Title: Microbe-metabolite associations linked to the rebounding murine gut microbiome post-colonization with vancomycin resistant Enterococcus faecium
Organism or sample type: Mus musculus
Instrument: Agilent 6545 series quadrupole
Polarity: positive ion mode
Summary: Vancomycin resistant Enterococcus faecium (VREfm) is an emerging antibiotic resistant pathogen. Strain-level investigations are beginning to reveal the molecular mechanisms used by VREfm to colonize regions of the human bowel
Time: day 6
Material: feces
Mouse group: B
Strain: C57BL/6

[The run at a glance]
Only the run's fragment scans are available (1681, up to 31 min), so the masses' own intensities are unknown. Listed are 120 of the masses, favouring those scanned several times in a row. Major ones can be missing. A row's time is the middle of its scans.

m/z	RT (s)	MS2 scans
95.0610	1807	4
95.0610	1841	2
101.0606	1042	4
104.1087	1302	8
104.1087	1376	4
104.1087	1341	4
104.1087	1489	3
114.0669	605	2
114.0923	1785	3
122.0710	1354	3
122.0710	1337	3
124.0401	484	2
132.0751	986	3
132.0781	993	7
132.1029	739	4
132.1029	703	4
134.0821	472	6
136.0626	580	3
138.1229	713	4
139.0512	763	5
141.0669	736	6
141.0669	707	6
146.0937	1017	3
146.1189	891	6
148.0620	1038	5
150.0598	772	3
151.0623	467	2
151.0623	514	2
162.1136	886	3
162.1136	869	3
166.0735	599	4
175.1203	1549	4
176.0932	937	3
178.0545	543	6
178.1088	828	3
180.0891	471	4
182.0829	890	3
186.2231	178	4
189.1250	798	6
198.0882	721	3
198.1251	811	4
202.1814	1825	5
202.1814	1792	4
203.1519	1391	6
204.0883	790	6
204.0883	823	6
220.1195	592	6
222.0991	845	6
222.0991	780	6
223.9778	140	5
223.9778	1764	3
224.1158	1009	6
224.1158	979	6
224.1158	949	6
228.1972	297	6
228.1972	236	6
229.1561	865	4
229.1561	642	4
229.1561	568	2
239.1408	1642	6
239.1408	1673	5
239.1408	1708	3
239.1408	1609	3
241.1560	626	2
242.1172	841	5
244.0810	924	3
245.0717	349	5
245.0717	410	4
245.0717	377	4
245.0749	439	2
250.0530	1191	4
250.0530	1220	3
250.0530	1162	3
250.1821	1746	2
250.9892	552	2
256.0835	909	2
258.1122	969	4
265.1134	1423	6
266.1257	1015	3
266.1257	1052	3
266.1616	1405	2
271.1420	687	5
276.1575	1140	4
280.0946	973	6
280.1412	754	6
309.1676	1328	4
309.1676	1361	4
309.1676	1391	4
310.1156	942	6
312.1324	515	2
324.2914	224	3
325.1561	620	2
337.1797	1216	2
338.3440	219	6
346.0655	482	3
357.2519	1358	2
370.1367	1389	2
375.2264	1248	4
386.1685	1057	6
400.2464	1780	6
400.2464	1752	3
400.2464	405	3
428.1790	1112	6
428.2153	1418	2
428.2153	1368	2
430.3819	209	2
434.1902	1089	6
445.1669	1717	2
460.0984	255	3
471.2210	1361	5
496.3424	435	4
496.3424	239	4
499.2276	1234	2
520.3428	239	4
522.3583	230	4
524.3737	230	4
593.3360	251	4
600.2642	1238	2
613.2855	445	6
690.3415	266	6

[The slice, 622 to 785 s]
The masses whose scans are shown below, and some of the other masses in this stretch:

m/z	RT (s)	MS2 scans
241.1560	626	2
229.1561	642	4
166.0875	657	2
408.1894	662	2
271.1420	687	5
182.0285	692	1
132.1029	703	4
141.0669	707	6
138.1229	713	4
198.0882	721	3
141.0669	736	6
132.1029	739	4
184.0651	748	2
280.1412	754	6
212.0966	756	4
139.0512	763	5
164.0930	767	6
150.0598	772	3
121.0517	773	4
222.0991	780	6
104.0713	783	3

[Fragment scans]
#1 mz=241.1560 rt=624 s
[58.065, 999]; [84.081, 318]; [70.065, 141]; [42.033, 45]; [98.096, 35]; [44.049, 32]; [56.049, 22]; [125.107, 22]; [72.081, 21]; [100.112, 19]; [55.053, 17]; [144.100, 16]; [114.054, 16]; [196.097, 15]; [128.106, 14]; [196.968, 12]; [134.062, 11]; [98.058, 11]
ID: The ion is C12H21N2O3+.
Fragment ions: 42.033 C2H4N+; 58.065 C3H8N+; 70.065 C4H8N+; 84.081 C5H10N+

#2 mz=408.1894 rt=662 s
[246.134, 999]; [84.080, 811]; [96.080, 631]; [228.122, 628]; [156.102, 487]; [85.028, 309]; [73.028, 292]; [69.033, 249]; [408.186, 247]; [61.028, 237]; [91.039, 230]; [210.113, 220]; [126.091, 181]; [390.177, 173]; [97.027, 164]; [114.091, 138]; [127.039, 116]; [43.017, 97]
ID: The ion is C17H30NO10+.
Fragment ions: 43.017 C2H3O+; 61.028 C2H5O2+; 69.033 C4H5O+; 73.028 C3H5O2+; 84.080 C5H10N+; 85.028 C4H5O2+; 91.039 C3H7O3+; 96.080 C6H10N+; 97.027 C5H5O2+; 114.091 C6H12NO+; 126.091 C7H12NO+; 127.039 C6H7O3+; 156.102 C8H14NO2+; 228.122 C11H18NO4+; 246.134 C11H20NO5+; 408.186 precursor

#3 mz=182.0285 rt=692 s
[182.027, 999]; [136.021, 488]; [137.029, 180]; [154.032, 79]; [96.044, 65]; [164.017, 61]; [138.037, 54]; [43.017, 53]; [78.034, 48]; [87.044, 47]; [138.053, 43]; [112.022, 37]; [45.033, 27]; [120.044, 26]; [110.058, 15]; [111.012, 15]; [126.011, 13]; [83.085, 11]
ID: The ion is C8H8NO2S+.
Fragment ions: 43.017 C2H3O+; 45.033 C2H5O+; 78.034 C5H4N+; 96.044 C5H6NO+ (loss of C3H2OS); 112.022 C5H6NS+ (loss of C3H2O2); 120.044 C7H6NO+ (loss of CH2OS); 136.021 C7H6NS+ (loss of CH2O2); 137.029 C7H7NS+•; 138.037 C7H8NS+ (loss of CO2); 154.032 C7H8NOS+ (loss of CO); 164.017 C8H6NOS+ (loss of H2O); 182.027 precursor
Chance of each structure for C8H7NO2S [M+H]+: [1,3]thiazolo[3,2-a]pyridine-8a-carboxylic acid, O=C(O)C12C=CC=CN1C=CS2: 0.08; O=C(O)C1CSc2ncccc21 (in silico): 0.05; O=C([O-])C1CSc2cccc[n+]21 (in silico): 0.04; other: 0.83

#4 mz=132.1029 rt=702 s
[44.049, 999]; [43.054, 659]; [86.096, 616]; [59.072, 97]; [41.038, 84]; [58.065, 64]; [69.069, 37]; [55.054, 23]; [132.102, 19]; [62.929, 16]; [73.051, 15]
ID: Level 3: C6H13NO2 | [M+H]+ | Leucine or isomer | CC(C)CC(N)C(=O)O.
Fragment ions: 41.038 C3H5+ (loss of C3H9NO2); 43.054 C3H7+ (loss of C3H7NO2); 44.049 C2H6N+ (loss of C4H8O2); 69.069 C5H9+ (loss of CH5NO2); 86.096 C5H12N+ (loss of CH2O2); 132.102 precursor

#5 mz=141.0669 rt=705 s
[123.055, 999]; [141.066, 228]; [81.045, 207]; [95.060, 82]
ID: Tentatively imidazole propionate, O=C(O)CCc1c[nH]cn1 (C6H8N2O2, [M+H]+).
Fragment ions: 81.045 C4H5N2+ (loss of C2H4O2); 95.060 C5H7N2+ (loss of CH2O2); 123.055 C6H7N2O+ (loss of H2O); 141.066 precursor
Chance of each structure for C6H8N2O2 [M+H]+: imidazole propionate, O=C(O)CCc1c[nH]cn1: 0.53; 2-(1,2-dihydropyrazin-2-yl)acetic acid, O=C(O)CC1C=NC=CN1: 0.05; other: 0.42

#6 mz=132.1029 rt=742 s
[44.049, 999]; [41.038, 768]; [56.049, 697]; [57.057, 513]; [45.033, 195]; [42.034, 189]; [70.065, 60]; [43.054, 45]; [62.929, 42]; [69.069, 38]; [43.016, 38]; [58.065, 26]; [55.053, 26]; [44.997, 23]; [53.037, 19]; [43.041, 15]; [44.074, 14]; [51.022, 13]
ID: Likely formula C6H13NO2 ([M+H]+, ion C6H14NO2+).
Fragment ions: 41.038 C3H5+ (loss of C3H9NO2); 42.034 C2H4N+ (loss of C4H10O2); 43.054 C3H7+ (loss of C3H7NO2); 44.049 C2H6N+ (loss of C4H8O2); 45.033 C2H5O+ (loss of C4H9NO); 56.049 C3H6N+ (loss of C3H8O2); 70.065 C4H8N+ (loss of C2H6O2)
Chance of each structure for C6H13NO2 [M+H]+: Leucine, CC(C)CC(N)C(=O)O: 0.40; Isoleucine, CCC(C)C(N)C(=O)O: 0.20; other: 0.40

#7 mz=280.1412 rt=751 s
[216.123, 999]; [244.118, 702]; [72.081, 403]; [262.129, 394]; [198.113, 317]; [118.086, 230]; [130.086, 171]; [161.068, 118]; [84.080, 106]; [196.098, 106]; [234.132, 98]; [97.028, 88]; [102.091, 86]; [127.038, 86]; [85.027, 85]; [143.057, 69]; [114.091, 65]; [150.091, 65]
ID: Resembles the [M+H]+ spectrum of a known compound (CC(C)(C)C(N)C(=O)OCC(=O)C(O)C(O)C(O)CO, m/z 294.1547); the precursor differs by -CH2. (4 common, 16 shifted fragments) Formula C11H21NO7, [M+H]+. Most simply one CH2 fewer (demethylated form or lower homolog), position undetermined. The scaffold is a hypothesis.
Fragment ions: 72.081 C4H10N+; 84.080 C5H10N+; 85.027 C4H5O2+; 97.028 C5H5O2+; 102.091 C5H12NO+; 114.091 C6H12NO+; 118.086 C5H12NO2+; 130.086 C6H12NO2+; 150.091 C9H12NO+; 198.113 C10H16NO3+; 216.123 C10H18NO4+ (loss of CH2O2 + H2O); 234.132 C10H20NO5+ (loss of CH2O2); 244.118 C11H18NO5+ (loss of 2 H2O); 262.129 C11H20NO6+ (loss of H2O)

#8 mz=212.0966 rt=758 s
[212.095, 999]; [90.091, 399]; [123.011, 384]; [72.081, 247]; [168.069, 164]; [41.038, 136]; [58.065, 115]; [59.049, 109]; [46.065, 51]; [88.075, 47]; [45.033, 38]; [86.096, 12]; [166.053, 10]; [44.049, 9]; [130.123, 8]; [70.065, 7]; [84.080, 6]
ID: The ion is C7H18NO4S+.
Fragment ions: 41.038 C3H5+; 45.033 C2H5O+; 46.065 C2H8N+; 58.065 C3H8N+; 59.049 C3H7O+; 72.081 C4H10N+; 88.075 C4H10NO+; 90.091 C4H12NO+; 123.011 C3H7O3S+ (loss of C4H11NO); 168.069 C5H14NO3S+ (loss of C2H4O); 212.095 precursor

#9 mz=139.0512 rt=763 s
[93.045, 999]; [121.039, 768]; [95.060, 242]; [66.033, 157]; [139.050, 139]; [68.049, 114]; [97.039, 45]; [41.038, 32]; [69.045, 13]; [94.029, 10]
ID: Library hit: Urocanic acid; C6H6N2O2; [M+H]+; O=C(O)C=Cc1c[nH]cn1.
Fragment ions: 41.038 C3H5+ (loss of C3H2N2O2); 66.033 C4H4N+ (loss of C2H3NO2); 68.049 C4H6N+ (loss of C2HNO2); 69.045 C3H5N2+ (loss of C3H2O2); 93.045 C5H5N2+ (loss of CH2O2); 95.060 C5H7N2+ (loss of CO2); 97.039 C4H5N2O+ (loss of C2H2O); 121.039 C6H5N2O+ (loss of H2O); 139.050 precursor

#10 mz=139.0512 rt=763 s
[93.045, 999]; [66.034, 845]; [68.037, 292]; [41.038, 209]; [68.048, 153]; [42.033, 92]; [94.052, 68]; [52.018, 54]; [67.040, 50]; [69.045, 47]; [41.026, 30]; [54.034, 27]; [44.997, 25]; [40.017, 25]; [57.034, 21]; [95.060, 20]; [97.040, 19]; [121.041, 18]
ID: C6H6N2O2, seen as [M+H]+. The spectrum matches Urocanic acid, C(=CC(=O)O)c1c[nH]cn1 (MSI level 2).
Fragment ions: 40.017 C2H2N+ (loss of C4H5NO2); 41.038 C3H5+ (loss of C3H2N2O2); 42.033 C2H4N+ (loss of C4H3NO2); 44.997 CHO2+ (loss of C5H6N2); 52.018 C3H2N+ (loss of C3H5NO2); 54.034 C3H4N+ (loss of C3H3NO2); 57.034 C3H5O+ (loss of C3H2N2O); 66.034 C4H4N+ (loss of C2H3NO2); 69.045 C3H5N2+ (loss of C3H2O2); 93.045 C5H5N2+ (loss of CH2O2); 95.060 C5H7N2+ (loss of CO2); 97.040 C4H5N2O+ (loss of C2H2O)

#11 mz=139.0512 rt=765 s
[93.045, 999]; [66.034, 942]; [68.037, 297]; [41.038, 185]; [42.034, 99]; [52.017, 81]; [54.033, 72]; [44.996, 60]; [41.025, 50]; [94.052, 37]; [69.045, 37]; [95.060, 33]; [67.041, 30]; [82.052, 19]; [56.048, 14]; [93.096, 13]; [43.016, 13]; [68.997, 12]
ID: [M+H]+ of Urocanic acid (C6H6N2O2); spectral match. O=C(O)C=Cc1c[nH]cn1.
Fragment ions: 41.038 C3H5+ (loss of C3H2N2O2); 42.034 C2H4N+ (loss of C4H3NO2); 44.996 CHO2+ (loss of C5H6N2); 52.017 C3H2N+ (loss of C3H5NO2); 54.033 C3H4N+ (loss of C3H3NO2); 66.034 C4H4N+ (loss of C2H3NO2); 69.045 C3H5N2+ (loss of C3H2O2); 93.045 C5H5N2+ (loss of CH2O2); 95.060 C5H7N2+ (loss of CO2)

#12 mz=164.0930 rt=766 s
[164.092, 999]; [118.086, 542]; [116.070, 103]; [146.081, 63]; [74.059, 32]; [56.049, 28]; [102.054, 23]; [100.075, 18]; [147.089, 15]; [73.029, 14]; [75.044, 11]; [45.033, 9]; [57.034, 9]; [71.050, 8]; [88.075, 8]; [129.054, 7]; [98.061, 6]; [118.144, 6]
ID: Level 2: Bicine | C6H13NO4 | [M+H]+ | O=C(O)CN(CCO)CCO.
Fragment ions: 45.033 C2H5O+; 56.049 C3H6N+; 74.059 C3H8NO+ (loss of C3H6O3); 88.075 C4H10NO+ (loss of C2H4O3); 100.075 C5H10NO+ (loss of CH2O2 + H2O); 102.054 C4H8NO2+ (loss of C2H6O2); 118.086 C5H12NO2+ (loss of CH2O2); 146.081 C6H12NO3+ (loss of H2O); 164.092 precursor

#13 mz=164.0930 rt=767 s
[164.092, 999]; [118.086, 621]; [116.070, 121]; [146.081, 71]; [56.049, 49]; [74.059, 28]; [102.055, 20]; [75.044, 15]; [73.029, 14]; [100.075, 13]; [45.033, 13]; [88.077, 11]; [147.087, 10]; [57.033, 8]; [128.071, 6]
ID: The ion is C6H14NO4+.
Fragment ions: 56.049 C3H6N+; 74.059 C3H8NO+ (loss of C3H6O3); 116.070 C5H10NO2+ (loss of CH4O2); 118.086 C5H12NO2+ (loss of CH2O2); 146.081 C6H12NO3+ (loss of H2O); 164.092 precursor
Chance of each structure for C6H13NO4 [M+H]+: Bicine, O=C(O)CN(CCO)CCO: 0.38; CC[N+]([O-])(CCO)CC(=O)O (in silico): 0.08; other: 0.54

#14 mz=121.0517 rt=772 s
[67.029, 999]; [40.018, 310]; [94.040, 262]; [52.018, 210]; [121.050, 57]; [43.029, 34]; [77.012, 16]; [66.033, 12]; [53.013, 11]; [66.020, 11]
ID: [M+H]+ of Purine (C5H4N4); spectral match. c1ncc2nc[nH]c2n1.
Fragment ions: 40.018 C2H2N+ (loss of C3H3N3); 52.018 C3H2N+ (loss of C2H3N3); 67.029 C3H3N2+ (loss of C2H2N2); 94.040 C4H4N3+ (loss of HCN); 121.050 precursor

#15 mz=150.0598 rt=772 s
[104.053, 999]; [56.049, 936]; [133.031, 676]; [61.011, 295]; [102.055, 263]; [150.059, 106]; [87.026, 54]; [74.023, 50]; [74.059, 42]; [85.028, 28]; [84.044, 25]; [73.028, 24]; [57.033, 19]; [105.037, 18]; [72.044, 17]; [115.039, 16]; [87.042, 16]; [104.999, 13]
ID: [M+H]+ of Methionine (C5H11NO2S); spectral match. CSCCC(N)C(=O)O.
Fragment ions: 56.049 C3H6N+ (loss of C2H6O2S); 61.011 C2H5S+ (loss of C3H7NO2); 74.023 C2H4NO2+ (loss of C3H8S); 74.059 C3H8NO+ (loss of C2H4OS); 84.044 C4H6NO+; 85.028 C4H5O2+; 87.026 C4H7S+ (loss of CH5NO2); 102.055 C4H8NO2+ (loss of CH4S); 104.053 C4H10NS+ (loss of CH2O2); 105.037 C4H9OS+ (loss of CH3NO); 133.031 C5H9O2S+ (loss of NH3); 150.059 precursor

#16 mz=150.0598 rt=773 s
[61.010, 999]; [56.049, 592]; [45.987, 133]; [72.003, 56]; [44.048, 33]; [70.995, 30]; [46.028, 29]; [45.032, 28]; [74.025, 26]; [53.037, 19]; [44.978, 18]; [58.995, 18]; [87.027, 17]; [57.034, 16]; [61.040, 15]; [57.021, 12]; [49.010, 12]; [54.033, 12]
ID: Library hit: Methionine; C5H11NO2S; [M+H]+; CSCCC(N)C(=O)O.
Fragment ions: 46.028 CH4NO+; 49.010 CH5S+; 56.049 C3H6N+ (loss of C2H6O2S); 58.995 C2H3S+ (loss of C3H9NO2); 61.010 C2H5S+ (loss of C3H7NO2)

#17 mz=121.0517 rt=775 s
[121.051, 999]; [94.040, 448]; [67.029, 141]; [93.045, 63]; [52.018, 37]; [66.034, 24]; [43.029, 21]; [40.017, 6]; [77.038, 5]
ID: Neutral formula C5H4N4 ([M+H]+); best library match Purine, SMILES c1ncc2nc[nH]c2n1.
Fragment ions: 52.018 C3H2N+ (loss of C2H3N3); 67.029 C3H3N2+ (loss of C2H2N2); 94.040 C4H4N3+ (loss of HCN); 121.051 precursor

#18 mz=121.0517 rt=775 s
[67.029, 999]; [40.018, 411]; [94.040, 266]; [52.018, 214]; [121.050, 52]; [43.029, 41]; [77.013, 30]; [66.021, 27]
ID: C5H4N4, seen as [M+H]+. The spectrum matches Purine, [nH]1cnc2cncnc12 (MSI level 2).
Fragment ions: 40.018 C2H2N+ (loss of C3H3N3); 52.018 C3H2N+ (loss of C2H3N3); 67.029 C3H3N2+ (loss of C2H2N2); 94.040 C4H4N3+ (loss of HCN); 121.050 precursor

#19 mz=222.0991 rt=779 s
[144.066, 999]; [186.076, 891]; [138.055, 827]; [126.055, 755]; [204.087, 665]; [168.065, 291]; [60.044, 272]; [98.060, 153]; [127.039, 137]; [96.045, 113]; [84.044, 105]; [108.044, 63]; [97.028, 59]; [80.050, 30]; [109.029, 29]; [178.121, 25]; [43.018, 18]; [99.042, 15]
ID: Putatively N-acetylglucosamine (C8H15NO6, [M+H]+): CC(=O)NC1C(O)OC(CO)C(O)C1O Ambiguous: N-Acetyl-D-Mannosamine (CC(=O)NC(C=O)C(O)C(O)C(O)CO) fits too.
Fragment ions: 43.018 C2H3O+; 60.044 C2H6NO+; 80.050 C5H6N+; 84.044 C4H6NO+; 96.045 C5H6NO+; 97.028 C5H5O2+; 98.060 C5H8NO+; 108.044 C6H6NO+; 109.029 C6H5O2+; 126.055 C6H8NO2+; 127.039 C6H7O3+; 138.055 C7H8NO2+; 144.066 C6H10NO3+ (loss of C2H6O3); 168.065 C8H10NO3+ (loss of 3 H2O); 186.076 C8H12NO4+ (loss of 2 H2O); 204.087 C8H14NO5+ (loss of H2O)

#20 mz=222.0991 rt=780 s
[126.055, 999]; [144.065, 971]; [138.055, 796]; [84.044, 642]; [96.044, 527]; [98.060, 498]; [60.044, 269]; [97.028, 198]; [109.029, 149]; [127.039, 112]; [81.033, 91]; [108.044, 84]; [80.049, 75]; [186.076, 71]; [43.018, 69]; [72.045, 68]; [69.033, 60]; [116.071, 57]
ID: Likely formula C8H15NO6 ([M+H]+, ion C8H16NO6+).
Fragment ions: 43.018 C2H3O+; 60.044 C2H6NO+; 69.033 C4H5O+; 72.045 C3H6NO+; 80.049 C5H6N+; 81.033 C5H5O+; 84.044 C4H6NO+; 96.044 C5H6NO+; 97.028 C5H5O2+; 98.060 C5H8NO+; 108.044 C6H6NO+; 109.029 C6H5O2+; 116.071 C5H10NO2+; 126.055 C6H8NO2+; 127.039 C6H7O3+; 138.055 C7H8NO2+; 144.065 C6H10NO3+ (loss of C2H6O3); 186.076 C8H12NO4+ (loss of 2 H2O)
Chance of each structure for C8H15NO6 [M+H]+: N-acetylglucosamine, CC(=O)NC1C(O)OC(CO)C(O)C1O: 0.38; N-Acetyl-D-Mannosamine, CC(=O)NC(C=O)C(O)C(O)C(O)CO: 0.11; CC(=O)NC(C(=O)C(O)CO)C(O)CO: 0.04; other: 0.47

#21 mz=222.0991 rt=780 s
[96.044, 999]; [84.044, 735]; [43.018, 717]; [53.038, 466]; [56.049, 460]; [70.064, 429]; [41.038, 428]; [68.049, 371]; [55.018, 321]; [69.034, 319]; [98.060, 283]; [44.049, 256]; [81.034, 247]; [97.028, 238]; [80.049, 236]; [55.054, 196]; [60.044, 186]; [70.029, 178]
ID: Likely formula C8H15NO6 ([M+H]+, ion C8H16NO6+).
Fragment ions: 41.038 C3H5+; 43.018 C2H3O+; 44.049 C2H6N+; 53.038 C4H5+; 55.018 C3H3O+; 55.054 C4H7+; 56.049 C3H6N+; 60.044 C2H6NO+; 68.049 C4H6N+; 69.034 C4H5O+; 70.029 C3H4NO+; 70.064 C4H8N+; 80.049 C5H6N+; 81.034 C5H5O+; 84.044 C4H6NO+; 96.044 C5H6NO+; 97.028 C5H5O2+; 98.060 C5H8NO+
Chance of each structure for C8H15NO6 [M+H]+: N-Acetyl-D-Mannosamine, CC(=O)NC(C=O)C(O)C(O)C(O)CO: 0.19; N-acetylglucosamine, CC(=O)NC1C(O)OC(CO)C(O)C1O: 0.16; other: 0.65

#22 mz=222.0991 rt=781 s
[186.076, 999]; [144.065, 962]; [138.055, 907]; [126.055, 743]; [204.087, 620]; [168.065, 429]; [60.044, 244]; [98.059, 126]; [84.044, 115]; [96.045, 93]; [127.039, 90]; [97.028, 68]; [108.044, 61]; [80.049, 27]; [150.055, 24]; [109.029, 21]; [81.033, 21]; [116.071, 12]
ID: Level 2: N-acetylglucosamine | C8H15NO6 | [M+H]+ | CC(=O)NC1C(O)OC(CO)C(O)C1O Ambiguous: N-Acetyl-D-Mannosamine (CC(=O)NC(C=O)C(O)C(O)C(O)CO) fits too.
Fragment ions: 60.044 C2H6NO+; 80.049 C5H6N+; 81.033 C5H5O+; 84.044 C4H6NO+; 96.045 C5H6NO+; 97.028 C5H5O2+; 98.059 C5H8NO+; 108.044 C6H6NO+; 109.029 C6H5O2+; 116.071 C5H10NO2+; 126.055 C6H8NO2+; 127.039 C6H7O3+; 138.055 C7H8NO2+; 144.065 C6H10NO3+ (loss of C2H6O3); 150.055 C8H8NO2+; 168.065 C8H10NO3+ (loss of 3 H2O); 186.076 C8H12NO4+ (loss of 2 H2O); 204.087 C8H14NO5+ (loss of H2O)

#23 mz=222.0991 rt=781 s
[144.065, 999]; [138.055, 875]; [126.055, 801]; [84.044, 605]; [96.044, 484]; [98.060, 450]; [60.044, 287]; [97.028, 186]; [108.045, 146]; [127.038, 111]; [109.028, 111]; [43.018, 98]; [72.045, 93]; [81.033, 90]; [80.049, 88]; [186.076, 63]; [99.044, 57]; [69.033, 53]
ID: Likely formula C8H15NO6 ([M+H]+, ion C8H16NO6+).
Fragment ions: 43.018 C2H3O+; 60.044 C2H6NO+; 69.033 C4H5O+; 72.045 C3H6NO+; 80.049 C5H6N+; 81.033 C5H5O+; 84.044 C4H6NO+; 96.044 C5H6NO+; 97.028 C5H5O2+; 98.060 C5H8NO+; 99.044 C5H7O2+; 108.045 C6H6NO+; 109.028 C6H5O2+; 126.055 C6H8NO2+; 127.038 C6H7O3+; 138.055 C7H8NO2+; 144.065 C6H10NO3+ (loss of C2H6O3); 186.076 C8H12NO4+ (loss of 2 H2O)
Chance of each structure for C8H15NO6 [M+H]+: N-acetylglucosamine, CC(=O)NC1C(O)OC(CO)C(O)C1O: 0.38; N-Acetyl-D-Mannosamine, CC(=O)NC(C=O)C(O)C(O)C(O)CO: 0.11; CC(=O)NC(C(=O)C(O)CO)C(O)CO: 0.04; other: 0.47

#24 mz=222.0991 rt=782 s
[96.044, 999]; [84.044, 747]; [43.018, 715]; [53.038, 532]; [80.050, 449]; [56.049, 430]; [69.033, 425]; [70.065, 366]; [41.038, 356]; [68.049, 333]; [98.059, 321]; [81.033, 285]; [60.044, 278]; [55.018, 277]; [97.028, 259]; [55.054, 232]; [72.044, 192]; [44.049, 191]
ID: Likely formula C8H15NO6 ([M+H]+, ion C8H16NO6+).
Fragment ions: 41.038 C3H5+; 43.018 C2H3O+; 44.049 C2H6N+; 53.038 C4H5+; 55.018 C3H3O+; 55.054 C4H7+; 56.049 C3H6N+; 60.044 C2H6NO+; 68.049 C4H6N+; 69.033 C4H5O+; 70.065 C4H8N+; 72.044 C3H6NO+; 80.050 C5H6N+; 81.033 C5H5O+; 84.044 C4H6NO+; 96.044 C5H6NO+; 97.028 C5H5O2+; 98.059 C5H8NO+
Chance of each structure for C8H15NO6 [M+H]+: N-Acetyl-D-Mannosamine, CC(=O)NC(C=O)C(O)C(O)C(O)CO: 0.19; N-acetylglucosamine, CC(=O)NC1C(O)OC(CO)C(O)C1O: 0.16; other: 0.65

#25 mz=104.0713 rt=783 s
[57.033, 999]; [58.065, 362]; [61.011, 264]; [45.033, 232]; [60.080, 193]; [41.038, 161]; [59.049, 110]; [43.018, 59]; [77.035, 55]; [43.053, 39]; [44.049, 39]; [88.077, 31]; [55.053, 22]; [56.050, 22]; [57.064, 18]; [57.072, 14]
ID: Tentative: 3-aminoisobutanoic acid (C4H9NO2, [M+H]+), CC(CN)C(=O)O, or a close isomer.
Fragment ions: 41.038 C3H5+ (loss of CH5NO2); 45.033 C2H5O+ (loss of C2H5NO); 57.033 C3H5O+ (loss of CH5NO); 58.065 C3H8N+ (loss of CH2O2); 59.049 C3H7O+ (loss of CH3NO)

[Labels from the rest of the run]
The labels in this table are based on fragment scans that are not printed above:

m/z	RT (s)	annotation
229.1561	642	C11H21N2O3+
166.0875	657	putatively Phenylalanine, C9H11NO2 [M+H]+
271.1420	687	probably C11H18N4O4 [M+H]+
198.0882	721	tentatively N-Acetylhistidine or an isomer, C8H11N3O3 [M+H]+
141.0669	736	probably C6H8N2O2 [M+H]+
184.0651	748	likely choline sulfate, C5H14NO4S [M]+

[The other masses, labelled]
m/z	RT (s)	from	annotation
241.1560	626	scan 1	C12H21N2O3+
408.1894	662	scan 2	C17H30NO10+
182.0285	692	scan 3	C8H8NO2S+
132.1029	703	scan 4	tentatively Leucine or an isomer, C6H13NO2 [M+H]+
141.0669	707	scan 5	tentatively imidazole propionate, C6H8N2O2 [M+H]+
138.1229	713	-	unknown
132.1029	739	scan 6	probably C6H13NO2 [M+H]+
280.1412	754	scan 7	probably C11H21NO7 [M+H]+
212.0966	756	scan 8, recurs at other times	C7H18NO4S+ (perhaps background, or a peak's tail)
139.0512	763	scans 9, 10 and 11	putatively Urocanic acid, C6H6N2O2 [M+H]+
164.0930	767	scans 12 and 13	putatively Bicine, C6H13NO4 [M+H]+, usually a lab contaminant
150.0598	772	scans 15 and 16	putatively Methionine, C5H11NO2S [M+H]+
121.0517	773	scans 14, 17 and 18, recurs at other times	putatively Purine, C5H4N4 [M+H]+ (perhaps background, or a peak's tail)
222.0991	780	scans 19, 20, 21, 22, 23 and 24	putatively N-acetylglucosamine or an isomer, C8H15NO6 [M+H]+
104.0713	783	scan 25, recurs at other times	tentatively 3-aminoisobutanoic acid or an isomer, C4H9NO2 [M+H]+ (perhaps background, or a peak's tail)